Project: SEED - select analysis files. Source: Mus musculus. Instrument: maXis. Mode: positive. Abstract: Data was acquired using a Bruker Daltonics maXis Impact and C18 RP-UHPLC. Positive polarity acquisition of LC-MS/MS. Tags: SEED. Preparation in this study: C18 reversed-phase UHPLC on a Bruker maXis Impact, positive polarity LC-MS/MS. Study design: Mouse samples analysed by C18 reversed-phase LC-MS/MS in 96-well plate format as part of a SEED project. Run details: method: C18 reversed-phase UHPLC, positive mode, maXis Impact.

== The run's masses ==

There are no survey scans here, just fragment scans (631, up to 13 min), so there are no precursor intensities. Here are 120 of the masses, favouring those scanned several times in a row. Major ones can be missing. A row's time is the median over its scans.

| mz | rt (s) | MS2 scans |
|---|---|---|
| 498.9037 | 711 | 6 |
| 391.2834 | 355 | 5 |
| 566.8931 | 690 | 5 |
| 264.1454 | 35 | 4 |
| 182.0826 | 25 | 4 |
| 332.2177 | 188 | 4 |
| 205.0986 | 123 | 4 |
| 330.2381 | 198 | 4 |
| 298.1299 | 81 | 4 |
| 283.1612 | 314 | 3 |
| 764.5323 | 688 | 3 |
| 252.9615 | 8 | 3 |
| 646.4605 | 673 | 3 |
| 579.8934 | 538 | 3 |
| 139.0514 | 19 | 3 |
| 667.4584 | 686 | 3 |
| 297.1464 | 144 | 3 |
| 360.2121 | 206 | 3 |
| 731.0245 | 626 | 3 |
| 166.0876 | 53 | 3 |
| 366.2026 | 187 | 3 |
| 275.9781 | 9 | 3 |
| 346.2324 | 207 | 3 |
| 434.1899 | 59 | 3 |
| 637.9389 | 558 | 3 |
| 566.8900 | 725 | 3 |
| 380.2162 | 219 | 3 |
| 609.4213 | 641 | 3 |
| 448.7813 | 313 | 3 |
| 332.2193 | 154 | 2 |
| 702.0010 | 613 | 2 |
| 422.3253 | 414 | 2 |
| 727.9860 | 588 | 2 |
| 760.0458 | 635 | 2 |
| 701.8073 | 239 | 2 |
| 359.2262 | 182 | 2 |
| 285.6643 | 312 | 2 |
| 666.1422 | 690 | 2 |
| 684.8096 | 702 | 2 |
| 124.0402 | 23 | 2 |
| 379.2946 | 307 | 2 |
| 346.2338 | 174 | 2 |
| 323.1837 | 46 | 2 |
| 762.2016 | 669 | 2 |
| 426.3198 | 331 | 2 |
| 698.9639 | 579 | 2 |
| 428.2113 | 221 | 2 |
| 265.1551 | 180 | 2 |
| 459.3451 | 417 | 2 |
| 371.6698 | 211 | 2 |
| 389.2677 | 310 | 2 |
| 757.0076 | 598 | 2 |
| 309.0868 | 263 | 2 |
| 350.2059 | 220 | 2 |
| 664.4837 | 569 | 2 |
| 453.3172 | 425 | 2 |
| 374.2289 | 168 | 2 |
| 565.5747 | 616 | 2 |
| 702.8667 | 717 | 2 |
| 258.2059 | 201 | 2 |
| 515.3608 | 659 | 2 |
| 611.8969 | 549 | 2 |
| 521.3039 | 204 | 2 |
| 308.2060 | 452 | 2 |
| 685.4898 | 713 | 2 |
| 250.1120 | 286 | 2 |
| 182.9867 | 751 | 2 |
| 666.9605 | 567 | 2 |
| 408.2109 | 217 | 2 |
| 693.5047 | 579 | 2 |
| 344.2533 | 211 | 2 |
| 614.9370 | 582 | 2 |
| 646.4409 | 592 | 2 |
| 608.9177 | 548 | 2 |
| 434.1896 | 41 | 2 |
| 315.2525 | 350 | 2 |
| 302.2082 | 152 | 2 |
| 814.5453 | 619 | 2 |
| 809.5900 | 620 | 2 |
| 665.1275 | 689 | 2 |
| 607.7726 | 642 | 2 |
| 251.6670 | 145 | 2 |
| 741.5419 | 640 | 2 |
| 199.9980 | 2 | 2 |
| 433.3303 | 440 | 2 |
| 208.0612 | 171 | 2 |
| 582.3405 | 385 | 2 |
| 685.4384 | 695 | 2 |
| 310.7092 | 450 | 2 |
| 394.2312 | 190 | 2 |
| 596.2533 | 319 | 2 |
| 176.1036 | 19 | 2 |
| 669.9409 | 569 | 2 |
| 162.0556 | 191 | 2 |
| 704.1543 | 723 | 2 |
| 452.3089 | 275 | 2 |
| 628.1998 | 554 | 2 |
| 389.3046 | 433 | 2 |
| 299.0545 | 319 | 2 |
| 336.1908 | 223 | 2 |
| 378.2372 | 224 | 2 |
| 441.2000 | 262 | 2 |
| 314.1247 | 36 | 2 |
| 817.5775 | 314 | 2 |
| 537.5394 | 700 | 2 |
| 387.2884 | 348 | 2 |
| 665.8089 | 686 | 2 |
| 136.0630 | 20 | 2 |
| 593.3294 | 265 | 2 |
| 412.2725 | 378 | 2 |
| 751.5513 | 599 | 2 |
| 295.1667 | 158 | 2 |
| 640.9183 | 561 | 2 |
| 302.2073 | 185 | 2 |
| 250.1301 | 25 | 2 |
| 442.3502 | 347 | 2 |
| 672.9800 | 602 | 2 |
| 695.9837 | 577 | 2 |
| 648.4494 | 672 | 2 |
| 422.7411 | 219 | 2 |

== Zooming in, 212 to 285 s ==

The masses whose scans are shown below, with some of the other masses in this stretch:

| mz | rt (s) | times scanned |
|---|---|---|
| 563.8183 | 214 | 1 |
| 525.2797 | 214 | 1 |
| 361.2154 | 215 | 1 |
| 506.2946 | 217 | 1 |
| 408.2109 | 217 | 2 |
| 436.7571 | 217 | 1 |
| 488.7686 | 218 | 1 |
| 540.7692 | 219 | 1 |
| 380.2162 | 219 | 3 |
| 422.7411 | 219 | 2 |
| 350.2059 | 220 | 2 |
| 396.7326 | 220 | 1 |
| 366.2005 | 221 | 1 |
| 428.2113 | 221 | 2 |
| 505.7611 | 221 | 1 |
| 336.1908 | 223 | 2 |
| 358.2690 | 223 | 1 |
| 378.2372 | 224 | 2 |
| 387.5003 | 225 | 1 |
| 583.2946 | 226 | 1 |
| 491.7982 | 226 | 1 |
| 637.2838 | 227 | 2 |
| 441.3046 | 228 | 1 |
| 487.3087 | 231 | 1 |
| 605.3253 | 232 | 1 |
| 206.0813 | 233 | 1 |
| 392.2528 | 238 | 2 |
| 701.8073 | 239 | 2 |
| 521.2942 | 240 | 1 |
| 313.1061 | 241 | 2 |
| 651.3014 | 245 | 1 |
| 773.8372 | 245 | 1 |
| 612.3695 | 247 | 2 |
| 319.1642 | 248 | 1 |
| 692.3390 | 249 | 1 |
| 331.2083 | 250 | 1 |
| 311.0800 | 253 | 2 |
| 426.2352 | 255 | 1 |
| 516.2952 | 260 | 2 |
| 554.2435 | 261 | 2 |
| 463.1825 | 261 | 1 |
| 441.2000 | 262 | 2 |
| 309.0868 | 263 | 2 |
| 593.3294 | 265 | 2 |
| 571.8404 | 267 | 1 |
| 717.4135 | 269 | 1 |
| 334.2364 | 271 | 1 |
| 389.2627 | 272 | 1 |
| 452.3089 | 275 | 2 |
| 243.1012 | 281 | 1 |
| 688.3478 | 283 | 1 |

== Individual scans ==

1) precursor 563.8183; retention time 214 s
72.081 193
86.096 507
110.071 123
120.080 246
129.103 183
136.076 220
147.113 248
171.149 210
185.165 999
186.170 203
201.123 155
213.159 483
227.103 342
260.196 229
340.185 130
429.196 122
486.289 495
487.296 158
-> Small ions: 86.096 C5H12N+, 72.081 C4H10N+. Formula: undetermined. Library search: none.

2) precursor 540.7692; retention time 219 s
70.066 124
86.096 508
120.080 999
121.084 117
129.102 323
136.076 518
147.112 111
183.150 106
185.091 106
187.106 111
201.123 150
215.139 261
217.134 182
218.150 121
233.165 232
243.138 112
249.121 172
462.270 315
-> Small ions: 147.112 C6H15N2O2+, 86.096 C5H12N+, 70.066 C4H8N+. Formula: undetermined. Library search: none.

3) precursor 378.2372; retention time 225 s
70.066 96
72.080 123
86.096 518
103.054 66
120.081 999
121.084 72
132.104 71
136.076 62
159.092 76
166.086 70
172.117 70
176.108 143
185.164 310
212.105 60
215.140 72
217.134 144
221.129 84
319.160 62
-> Tentatively Val-Leu-Phe, CC(C)CC(NC(=O)C(N)C(C)C)C(=O)NC(Cc1ccccc1)C(=O)O or a related isomer (C20H31N3O4, [M+H]+). Confidence 0.51. Likely class: Polypeptides.
Annotated peaks:
70.066 C4H8N+
72.080 C4H10N+
86.096 C5H12N+
103.054 C8H7+
120.081 C8H10N+
132.104 C6H14NO2+
136.076 C8H10NO+
159.092 C10H11N2+
166.086 C9H12NO2+
176.108 C11H14NO+
185.164 C10H21N2O+
215.140 C10H19N2O3+
217.134 C13H17N2O+
221.129 C12H17N2O2+

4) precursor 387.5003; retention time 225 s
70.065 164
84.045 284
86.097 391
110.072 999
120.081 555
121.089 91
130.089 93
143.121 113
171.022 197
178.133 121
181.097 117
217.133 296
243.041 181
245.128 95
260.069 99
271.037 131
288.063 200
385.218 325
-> Small ions: 86.097 C5H12N+, 84.045 C4H6NO+, 70.065 C4H8N+. Formula: undetermined. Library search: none.

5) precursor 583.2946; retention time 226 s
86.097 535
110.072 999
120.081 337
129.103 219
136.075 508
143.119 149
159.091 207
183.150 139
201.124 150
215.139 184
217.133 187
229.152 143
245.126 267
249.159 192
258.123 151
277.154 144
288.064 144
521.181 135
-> Small ions: 86.097 C5H12N+. Formula: undetermined. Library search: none.

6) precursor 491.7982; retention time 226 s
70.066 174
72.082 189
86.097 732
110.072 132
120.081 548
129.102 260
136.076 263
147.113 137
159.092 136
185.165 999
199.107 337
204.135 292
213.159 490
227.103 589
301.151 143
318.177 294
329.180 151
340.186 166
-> Small ions: 86.097 C5H12N+, 72.082 C4H10N+, 70.066 C4H8N+. Formula: undetermined. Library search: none.

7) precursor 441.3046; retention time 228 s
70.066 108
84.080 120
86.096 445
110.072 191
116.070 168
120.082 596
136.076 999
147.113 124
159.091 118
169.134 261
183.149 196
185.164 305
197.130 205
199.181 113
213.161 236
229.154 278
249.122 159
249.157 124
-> Best ion formula, uncertain: C22H41N4O5+. Confidence 0.58.
Annotated peaks:
70.066 C4H8N+
84.080 C5H10N+
86.096 C5H12N+
110.072 C5H8N3+
120.082 C8H10N+
136.076 C8H10NO+
147.113 C6H15N2O2+
159.091 C10H11N2+
169.134 C9H17N2O+
183.149 C10H19N2O+
185.164 C10H21N2O+
197.130 C10H17N2O2+
199.181 C11H23N2O+
213.161 C11H21N2O2+
229.154 C11H21N2O3+
249.122 C8H17N4O5+
249.157 C9H21N4O4+

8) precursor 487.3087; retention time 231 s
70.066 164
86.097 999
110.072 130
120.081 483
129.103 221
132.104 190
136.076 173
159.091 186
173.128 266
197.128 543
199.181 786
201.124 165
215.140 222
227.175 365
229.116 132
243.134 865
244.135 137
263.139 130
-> Best ion formula, uncertain: C23H43N4O7+. Confidence 0.66.
Annotated peaks:
70.066 C4H8N+
86.097 C5H12N+
110.072 C5H8N3+
120.081 C8H10N+
129.103 C6H13N2O+
132.104 C6H14NO2+
136.076 C8H10NO+
159.091 C10H11N2+
173.128 C8H17N2O2+
197.128 C10H17N2O2+
199.181 C11H23N2O+
201.124 C9H17N2O3+
215.140 C10H19N2O3+
227.175 C12H23N2O2+
229.116 C5H17N4O6+
243.134 C11H19N2O4+
263.139 C14H19N2O3+

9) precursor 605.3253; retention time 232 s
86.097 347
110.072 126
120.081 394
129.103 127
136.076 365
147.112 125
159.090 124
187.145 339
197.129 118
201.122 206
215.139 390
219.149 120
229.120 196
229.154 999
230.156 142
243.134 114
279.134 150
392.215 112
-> Best ion formula, uncertain: C29H45N6O8+. This spectrum alone may not be enough to confirm it. Confidence 0.53.
Annotated peaks:
86.097 C5H12N+
110.072 C5H8N3+
120.081 C8H10N+
129.103 C6H13N2O+
136.076 C8H10NO+
187.145 C9H19N2O2+
197.129 C10H17N2O2+
215.139 C10H19N2O3+
219.149 C13H19N2O+

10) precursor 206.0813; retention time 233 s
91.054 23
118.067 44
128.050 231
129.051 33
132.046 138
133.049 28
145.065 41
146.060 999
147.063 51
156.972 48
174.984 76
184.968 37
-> Likely formula C11H11NO3 ([M+H]+, ion C11H12NO3+). Confidence 0.75.
Annotated peaks:
128.050 C9H6N+ loss of C2H6O3
132.046 C8H6NO+ loss of C3H6O2
145.065 C10H9O+ loss of CH3NO2
146.060 C9H8NO+ loss of C2H4O2

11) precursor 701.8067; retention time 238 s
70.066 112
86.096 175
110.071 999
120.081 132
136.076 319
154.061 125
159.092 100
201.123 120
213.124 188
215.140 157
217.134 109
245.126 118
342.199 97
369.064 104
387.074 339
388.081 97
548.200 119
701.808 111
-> Small ions: 86.096 C5H12N+, 70.066 C4H8N+. Formula: undetermined. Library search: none.

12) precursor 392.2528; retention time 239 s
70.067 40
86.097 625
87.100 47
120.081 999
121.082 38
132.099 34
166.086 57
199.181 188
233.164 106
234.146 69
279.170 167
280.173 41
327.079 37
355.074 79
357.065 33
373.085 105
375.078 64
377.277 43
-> Likely formula C21H33N3O4 ([M+H]+, ion C21H34N3O4+). Confidence 0.97.
Annotated peaks:
86.097 C5H12N+
120.081 C8H10N+
166.086 C9H12NO2+
199.181 C11H23N2O+
233.164 C14H21N2O+
234.146 C9H20N3O4+
279.170 C15H23N2O3+
Structure candidates for C21H33N3O4 [M+H]+, most likely first:
Leu-Leu-Phe, CC(C)CC(N)C(=O)NC(CC(C)C)C(=O)NC(Cc1ccccc1)C(=O)O: 23%
Ile-Leu-Phe, CCC(C)C(N)C(=O)NC(CC(C)C)C(=O)NC(Cc1ccccc1)C(=O)O: 4%
Leu-Ile-Phe, CCC(C)C(NC(=O)C(N)CC(C)C)C(=O)NC(Cc1ccccc1)C(=O)O: 3%
something else: 70%

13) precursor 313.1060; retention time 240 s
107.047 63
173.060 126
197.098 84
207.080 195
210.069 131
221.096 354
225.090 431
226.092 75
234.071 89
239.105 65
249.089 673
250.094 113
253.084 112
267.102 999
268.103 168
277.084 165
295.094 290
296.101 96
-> Likely formula C18H16O5 ([M+H]+, ion C18H17O5+). Confidence 0.89.
Annotated peaks:
173.060 C11H9O2+
197.098 C14H13O+
207.080 C15H11O+
221.096 C16H13O+ loss of C2H4O4
225.090 C15H13O2+ loss of C3H4O3
239.105 C16H15O2+ loss of C2H2O3
249.089 C17H13O2+ loss of CH2O2 + H2O
253.084 C16H13O3+ loss of C2H4O2
267.102 C17H15O3+ loss of CH2O2
277.084 C18H13O3+ loss of 2 H2O
295.094 C18H15O4+ loss of H2O

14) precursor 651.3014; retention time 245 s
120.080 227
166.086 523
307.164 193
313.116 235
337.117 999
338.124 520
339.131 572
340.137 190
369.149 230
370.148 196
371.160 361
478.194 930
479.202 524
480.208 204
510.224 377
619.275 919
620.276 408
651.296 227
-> Likely formula C34H42N4O9 ([M+H]+, ion C34H43N4O9+). This scan alone may not settle the call. Confidence 0.81.
Annotated peaks:
120.080 C8H10N+
166.086 C9H12NO2+
338.124 C16H20NO7+
339.131 C14H19N4O6+
369.149 C25H21O3+
370.148 C17H24NO8+
479.202 C23H31N2O9+
510.224 C27H32N3O7+
619.275 C33H39N4O8+ loss of CH4O
651.296 precursor
Structure candidates for C34H42N4O9 [M+H]+, most likely first:
COC(=O)C1C(=O)c2c([nH]c(CC3NC(=O)C(C)=C3CCO)c2C)C1c1[nH]c(CC2NC(=O)C(CCO)=C2C)c(C)c1CCC(=O)O (in silico): 14%
something else: 86%

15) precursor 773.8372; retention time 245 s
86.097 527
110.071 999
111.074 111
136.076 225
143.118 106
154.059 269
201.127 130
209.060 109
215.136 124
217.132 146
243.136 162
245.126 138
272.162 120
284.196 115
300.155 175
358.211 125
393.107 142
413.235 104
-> Small ions: 86.097 C5H12N+. Formula: undetermined. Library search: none.

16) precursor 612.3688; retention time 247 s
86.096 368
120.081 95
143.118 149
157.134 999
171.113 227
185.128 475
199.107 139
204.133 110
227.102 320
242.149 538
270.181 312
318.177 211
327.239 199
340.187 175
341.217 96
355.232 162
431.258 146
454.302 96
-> Small ions: 86.096 C5H12N+. Formula: undetermined. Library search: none.

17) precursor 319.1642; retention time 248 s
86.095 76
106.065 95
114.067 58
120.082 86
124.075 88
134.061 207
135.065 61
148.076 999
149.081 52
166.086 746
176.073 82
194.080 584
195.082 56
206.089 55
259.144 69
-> Likely formula C17H22N2O4 ([M+H]+, ion C17H23N2O4+). Confidence 0.87.
Annotated peaks:
106.065 C7H8N+
120.082 C8H10N+
124.075 C7H10NO+
134.061 C8H8NO+
148.076 C9H10NO+
166.086 C9H12NO2+
194.080 C10H12NO3+
259.144 C15H19N2O2+ loss of C2H4O2

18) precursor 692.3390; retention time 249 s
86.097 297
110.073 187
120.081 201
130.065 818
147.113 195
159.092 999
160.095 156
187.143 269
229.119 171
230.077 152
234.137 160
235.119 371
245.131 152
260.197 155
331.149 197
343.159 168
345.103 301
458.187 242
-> Small ions: 120.081 C8H10N+, 86.097 C5H12N+. Formula: undetermined. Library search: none.

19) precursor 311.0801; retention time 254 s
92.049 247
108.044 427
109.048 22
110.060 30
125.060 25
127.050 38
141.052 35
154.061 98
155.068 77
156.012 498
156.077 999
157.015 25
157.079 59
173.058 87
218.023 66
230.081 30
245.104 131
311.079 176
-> [M+H]+ of C12H14N4O4S, probably Sulfadimethoxine, COc1cc(NS(=O)(=O)c2ccc(N)cc2)nc(OC)n1. Confidence 0.79. Likely class: Benzene and substituted derivatives.
Annotated peaks:
92.049 C6H6N+ (piece *c1ccc(N)cc1)
108.044 C6H6NO+
154.061 C6H8N3O2+ (piece *Nc1cc(OC)nc(OC)n1)
156.012 C6H6NO2S+ (piece *S(=O)(=O)c1ccc(N)cc1)
156.077 C6H10N3O2+ (piece *Nc1cc(OC)nc(OC)n1)
218.023 C6H8N3O4S+ (piece *S(=O)(=O)Nc1cc(OC)nc(OC)n1)
245.104 C12H13N4O2+ loss of H2O2S
311.079 precursor
Structure candidates for C12H14N4O4S [M+H]+, most likely first:
Sulfadimethoxine, COc1cc(NS(=O)(=O)c2ccc(N)cc2)nc(OC)n1: 79%
sulphamoprine, COc1cc(OC)nc(NS(=O)(=O)c2ccc(N)cc2)n1: 9%
Sulfadoxine, COc1ncnc(NS(=O)(=O)c2ccc(N)cc2)c1OC: 5%
something else: 7%

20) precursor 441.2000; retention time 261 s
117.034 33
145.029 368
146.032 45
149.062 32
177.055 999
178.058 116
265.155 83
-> Diferuloyl putrescine, C24H28N2O6, [M+H]+, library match (level 2). SMILES COc1cc(C=CC(=O)NCCCCNC(=O)C=Cc2ccc(O)c(OC)c2)ccc1O. (Phenols).
Annotated peaks:
117.034 C8H5O+
145.029 C9H5O2+
149.062 C9H9O2+ (piece *C=Cc1ccc(O)c(OC)c1)
177.055 C10H9O3+ feruloyl acylium
265.155 C14H21N2O3+ (piece *NCCCCNC(=O)C=Cc1ccc(O)c(OC)c1)

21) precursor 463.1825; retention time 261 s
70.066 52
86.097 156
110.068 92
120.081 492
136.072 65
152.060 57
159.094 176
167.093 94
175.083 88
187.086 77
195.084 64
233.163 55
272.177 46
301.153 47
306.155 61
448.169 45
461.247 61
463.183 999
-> Appears at about the same time as scan 20, and together they fit one molecule, C24H28N2O6, as [M+H]+ there and [M+Na]+ here. [M+Na]+ of C24H28N2O6, probably Diferuloyl putrescine, COc1cc(C=CC(=O)NCCCCNC(=O)C=Cc2ccc(O)c(OC)c2)ccc1O. Confidence 0.89. Likely class: Cinnamic acids and derivatives. Another ion of the same compound would help confirm this.
Annotated peaks:
70.066 C4H8N+
86.097 C5H12N+
120.081 C8H10N+
136.072 C6H11NNaO+
167.093 C6H15O5+
175.083 C8H12N2NaO+
463.183 precursor

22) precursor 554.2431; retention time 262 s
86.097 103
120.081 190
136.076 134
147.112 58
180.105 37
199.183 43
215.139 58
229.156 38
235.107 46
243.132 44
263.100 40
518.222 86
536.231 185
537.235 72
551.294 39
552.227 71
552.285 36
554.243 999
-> Losses from the precursor: 2 H2O to 518.222. Small ions: 147.112 C6H15N2O2+, 120.081 C8H10N+, 86.097 C5H12N+. Formula: undetermined. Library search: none.

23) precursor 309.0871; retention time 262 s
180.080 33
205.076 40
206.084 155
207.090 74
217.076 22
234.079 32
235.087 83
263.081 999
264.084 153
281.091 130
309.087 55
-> [M+H]+ of C17H12N2O4, probably Flazin, O=C(O)c1cc2c([nH]c3ccccc32)c(-c2ccc(CO)o2)n1. Confidence 0.81. Likely class: Harmala alkaloids.
Annotated peaks:
205.076 C14H9N2+
235.087 C15H11N2O+ loss of C2H2O3
263.081 C16H11N2O2+ loss of CH2O2
281.091 C16H13N2O3+ loss of CO
309.087 precursor
Structure candidates for C17H12N2O4 [M+H]+, most likely first:
Flazin, O=C(O)c1cc2c([nH]c3ccccc32)c(-c2ccc(CO)o2)n1: 81%
something else: 19%

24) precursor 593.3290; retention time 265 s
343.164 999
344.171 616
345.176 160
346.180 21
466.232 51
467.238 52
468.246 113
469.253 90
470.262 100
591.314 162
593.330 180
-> Likely formula C33H44N4O6 ([M+H]+, ion C33H45N4O6+). Confidence 0.88. Likely class: Tetrapyrroles and derivatives.
Annotated peaks:
466.232 C26H32N3O5+
467.238 C30H31N2O3+
468.246 C26H34N3O5+
469.253 C30H33N2O3+
470.262 C26H36N3O5+
593.330 precursor
Structure candidates for C33H44N4O6 [M+H]+, most likely first:
CCC1=C(C)C(=O)NC1CC1=NC(=Cc2[nH]c(CC3NC(=O)C(CC)C3C)c(C)c2CCC(=O)O)C(CCC(=O)O)=C1C (in silico): 12%
CCC=C(C)C(Cc1[nH]c(C=C2N=C(CC3NC(=O)C(C)=C3CC)C(C)=C2CCC(=O)O)c(CCC(=O)O)c1C)NC=O: 4%
something else: 84%

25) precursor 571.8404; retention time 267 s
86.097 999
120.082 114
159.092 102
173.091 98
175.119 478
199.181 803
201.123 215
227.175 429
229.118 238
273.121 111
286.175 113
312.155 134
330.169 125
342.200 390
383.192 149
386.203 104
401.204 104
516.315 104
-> Small ions: 120.082 C8H10N+, 86.097 C5H12N+. Formula: undetermined. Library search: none.

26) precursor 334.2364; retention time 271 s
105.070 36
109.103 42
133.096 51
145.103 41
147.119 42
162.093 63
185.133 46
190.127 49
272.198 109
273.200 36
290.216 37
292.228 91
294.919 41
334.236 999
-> Best ion formula, uncertain: C20H32NO3+. This scan alone may not settle the call.

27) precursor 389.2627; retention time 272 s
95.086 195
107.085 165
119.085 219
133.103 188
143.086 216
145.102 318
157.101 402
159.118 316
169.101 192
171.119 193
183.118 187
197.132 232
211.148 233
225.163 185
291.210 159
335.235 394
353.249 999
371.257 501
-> Losses from the precursor: 3 H2O to 335.235. Small ions: 159.118 C12H15+, 145.102 C11H13+, 143.086 C11H11+, 95.086 C7H11+. Formula: undetermined. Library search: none.

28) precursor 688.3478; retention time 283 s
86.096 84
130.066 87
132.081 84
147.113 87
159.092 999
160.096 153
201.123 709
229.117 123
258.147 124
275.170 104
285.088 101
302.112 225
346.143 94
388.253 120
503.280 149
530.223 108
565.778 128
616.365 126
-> Small ions: 130.066 C9H8N+, 86.096 C5H12N+. Formula: undetermined. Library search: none.

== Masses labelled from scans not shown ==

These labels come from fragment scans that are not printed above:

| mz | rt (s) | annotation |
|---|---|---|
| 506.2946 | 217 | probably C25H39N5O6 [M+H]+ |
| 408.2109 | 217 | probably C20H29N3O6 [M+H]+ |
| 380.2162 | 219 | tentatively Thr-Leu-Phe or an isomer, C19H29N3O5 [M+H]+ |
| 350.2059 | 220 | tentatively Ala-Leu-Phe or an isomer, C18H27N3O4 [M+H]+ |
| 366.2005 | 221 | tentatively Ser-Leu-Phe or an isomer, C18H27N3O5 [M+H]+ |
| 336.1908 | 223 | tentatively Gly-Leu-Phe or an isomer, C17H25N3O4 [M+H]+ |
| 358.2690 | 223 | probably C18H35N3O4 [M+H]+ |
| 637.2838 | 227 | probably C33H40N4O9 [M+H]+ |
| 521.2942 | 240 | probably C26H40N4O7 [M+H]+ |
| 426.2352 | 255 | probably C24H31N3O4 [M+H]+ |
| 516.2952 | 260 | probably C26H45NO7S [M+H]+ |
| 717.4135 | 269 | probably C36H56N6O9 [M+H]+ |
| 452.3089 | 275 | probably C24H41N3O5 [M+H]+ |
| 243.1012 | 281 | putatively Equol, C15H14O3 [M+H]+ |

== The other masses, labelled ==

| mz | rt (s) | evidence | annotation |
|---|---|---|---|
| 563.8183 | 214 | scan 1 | unassigned |
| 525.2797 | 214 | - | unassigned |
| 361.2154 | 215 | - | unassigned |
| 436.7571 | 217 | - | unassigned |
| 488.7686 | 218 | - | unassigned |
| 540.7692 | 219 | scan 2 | unassigned |
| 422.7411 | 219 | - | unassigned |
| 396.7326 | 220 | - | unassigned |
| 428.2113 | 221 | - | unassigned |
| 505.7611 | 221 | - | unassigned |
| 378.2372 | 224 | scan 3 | tentatively Val-Leu-Phe or an isomer, C20H31N3O4 [M+H]+ |
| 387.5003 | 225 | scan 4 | unassigned |
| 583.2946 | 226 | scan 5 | unassigned |
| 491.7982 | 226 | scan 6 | unassigned |
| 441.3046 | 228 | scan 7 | tentatively C22H41N4O5+ |
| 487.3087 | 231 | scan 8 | tentatively C23H43N4O7+ |
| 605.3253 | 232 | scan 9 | tentatively C29H45N6O8+ |
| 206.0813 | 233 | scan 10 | probably C11H11NO3 [M+H]+ |
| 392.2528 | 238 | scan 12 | probably C21H33N3O4 [M+H]+ |
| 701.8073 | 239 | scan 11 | unassigned |
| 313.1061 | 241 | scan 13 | probably C18H16O5 [M+H]+ |
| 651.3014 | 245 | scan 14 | probably C34H42N4O9 [M+H]+ |
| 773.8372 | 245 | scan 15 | unassigned |
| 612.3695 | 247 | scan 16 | unassigned |
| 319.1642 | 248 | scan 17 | probably C17H22N2O4 [M+H]+ |
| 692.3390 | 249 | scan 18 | unassigned |
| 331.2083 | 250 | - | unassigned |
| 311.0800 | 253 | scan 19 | likely Sulfadimethoxine, C12H14N4O4S [M+H]+, often an added standard |
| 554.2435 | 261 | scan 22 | unassigned |
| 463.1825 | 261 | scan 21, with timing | probably [M+Na]+ of the molecule that gives 441.2000 (putatively Diferuloyl putrescine) |
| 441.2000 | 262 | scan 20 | putatively Diferuloyl putrescine, C24H28N2O6 [M+H]+ |
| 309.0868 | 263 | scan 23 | likely Flazin, C17H12N2O4 [M+H]+ |
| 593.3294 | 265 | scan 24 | probably C33H44N4O6 [M+H]+ |
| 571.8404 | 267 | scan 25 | unassigned |
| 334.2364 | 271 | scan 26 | tentatively C20H32NO3+ |
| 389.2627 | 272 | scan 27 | unassigned |
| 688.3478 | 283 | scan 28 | unassigned |

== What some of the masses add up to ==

- At 262 s, 2 masses probably come from one molecule, putatively Diferuloyl putrescine (C24H28N2O6): 441.2000 [M+H]+ and 463.1825 [M+Na]+.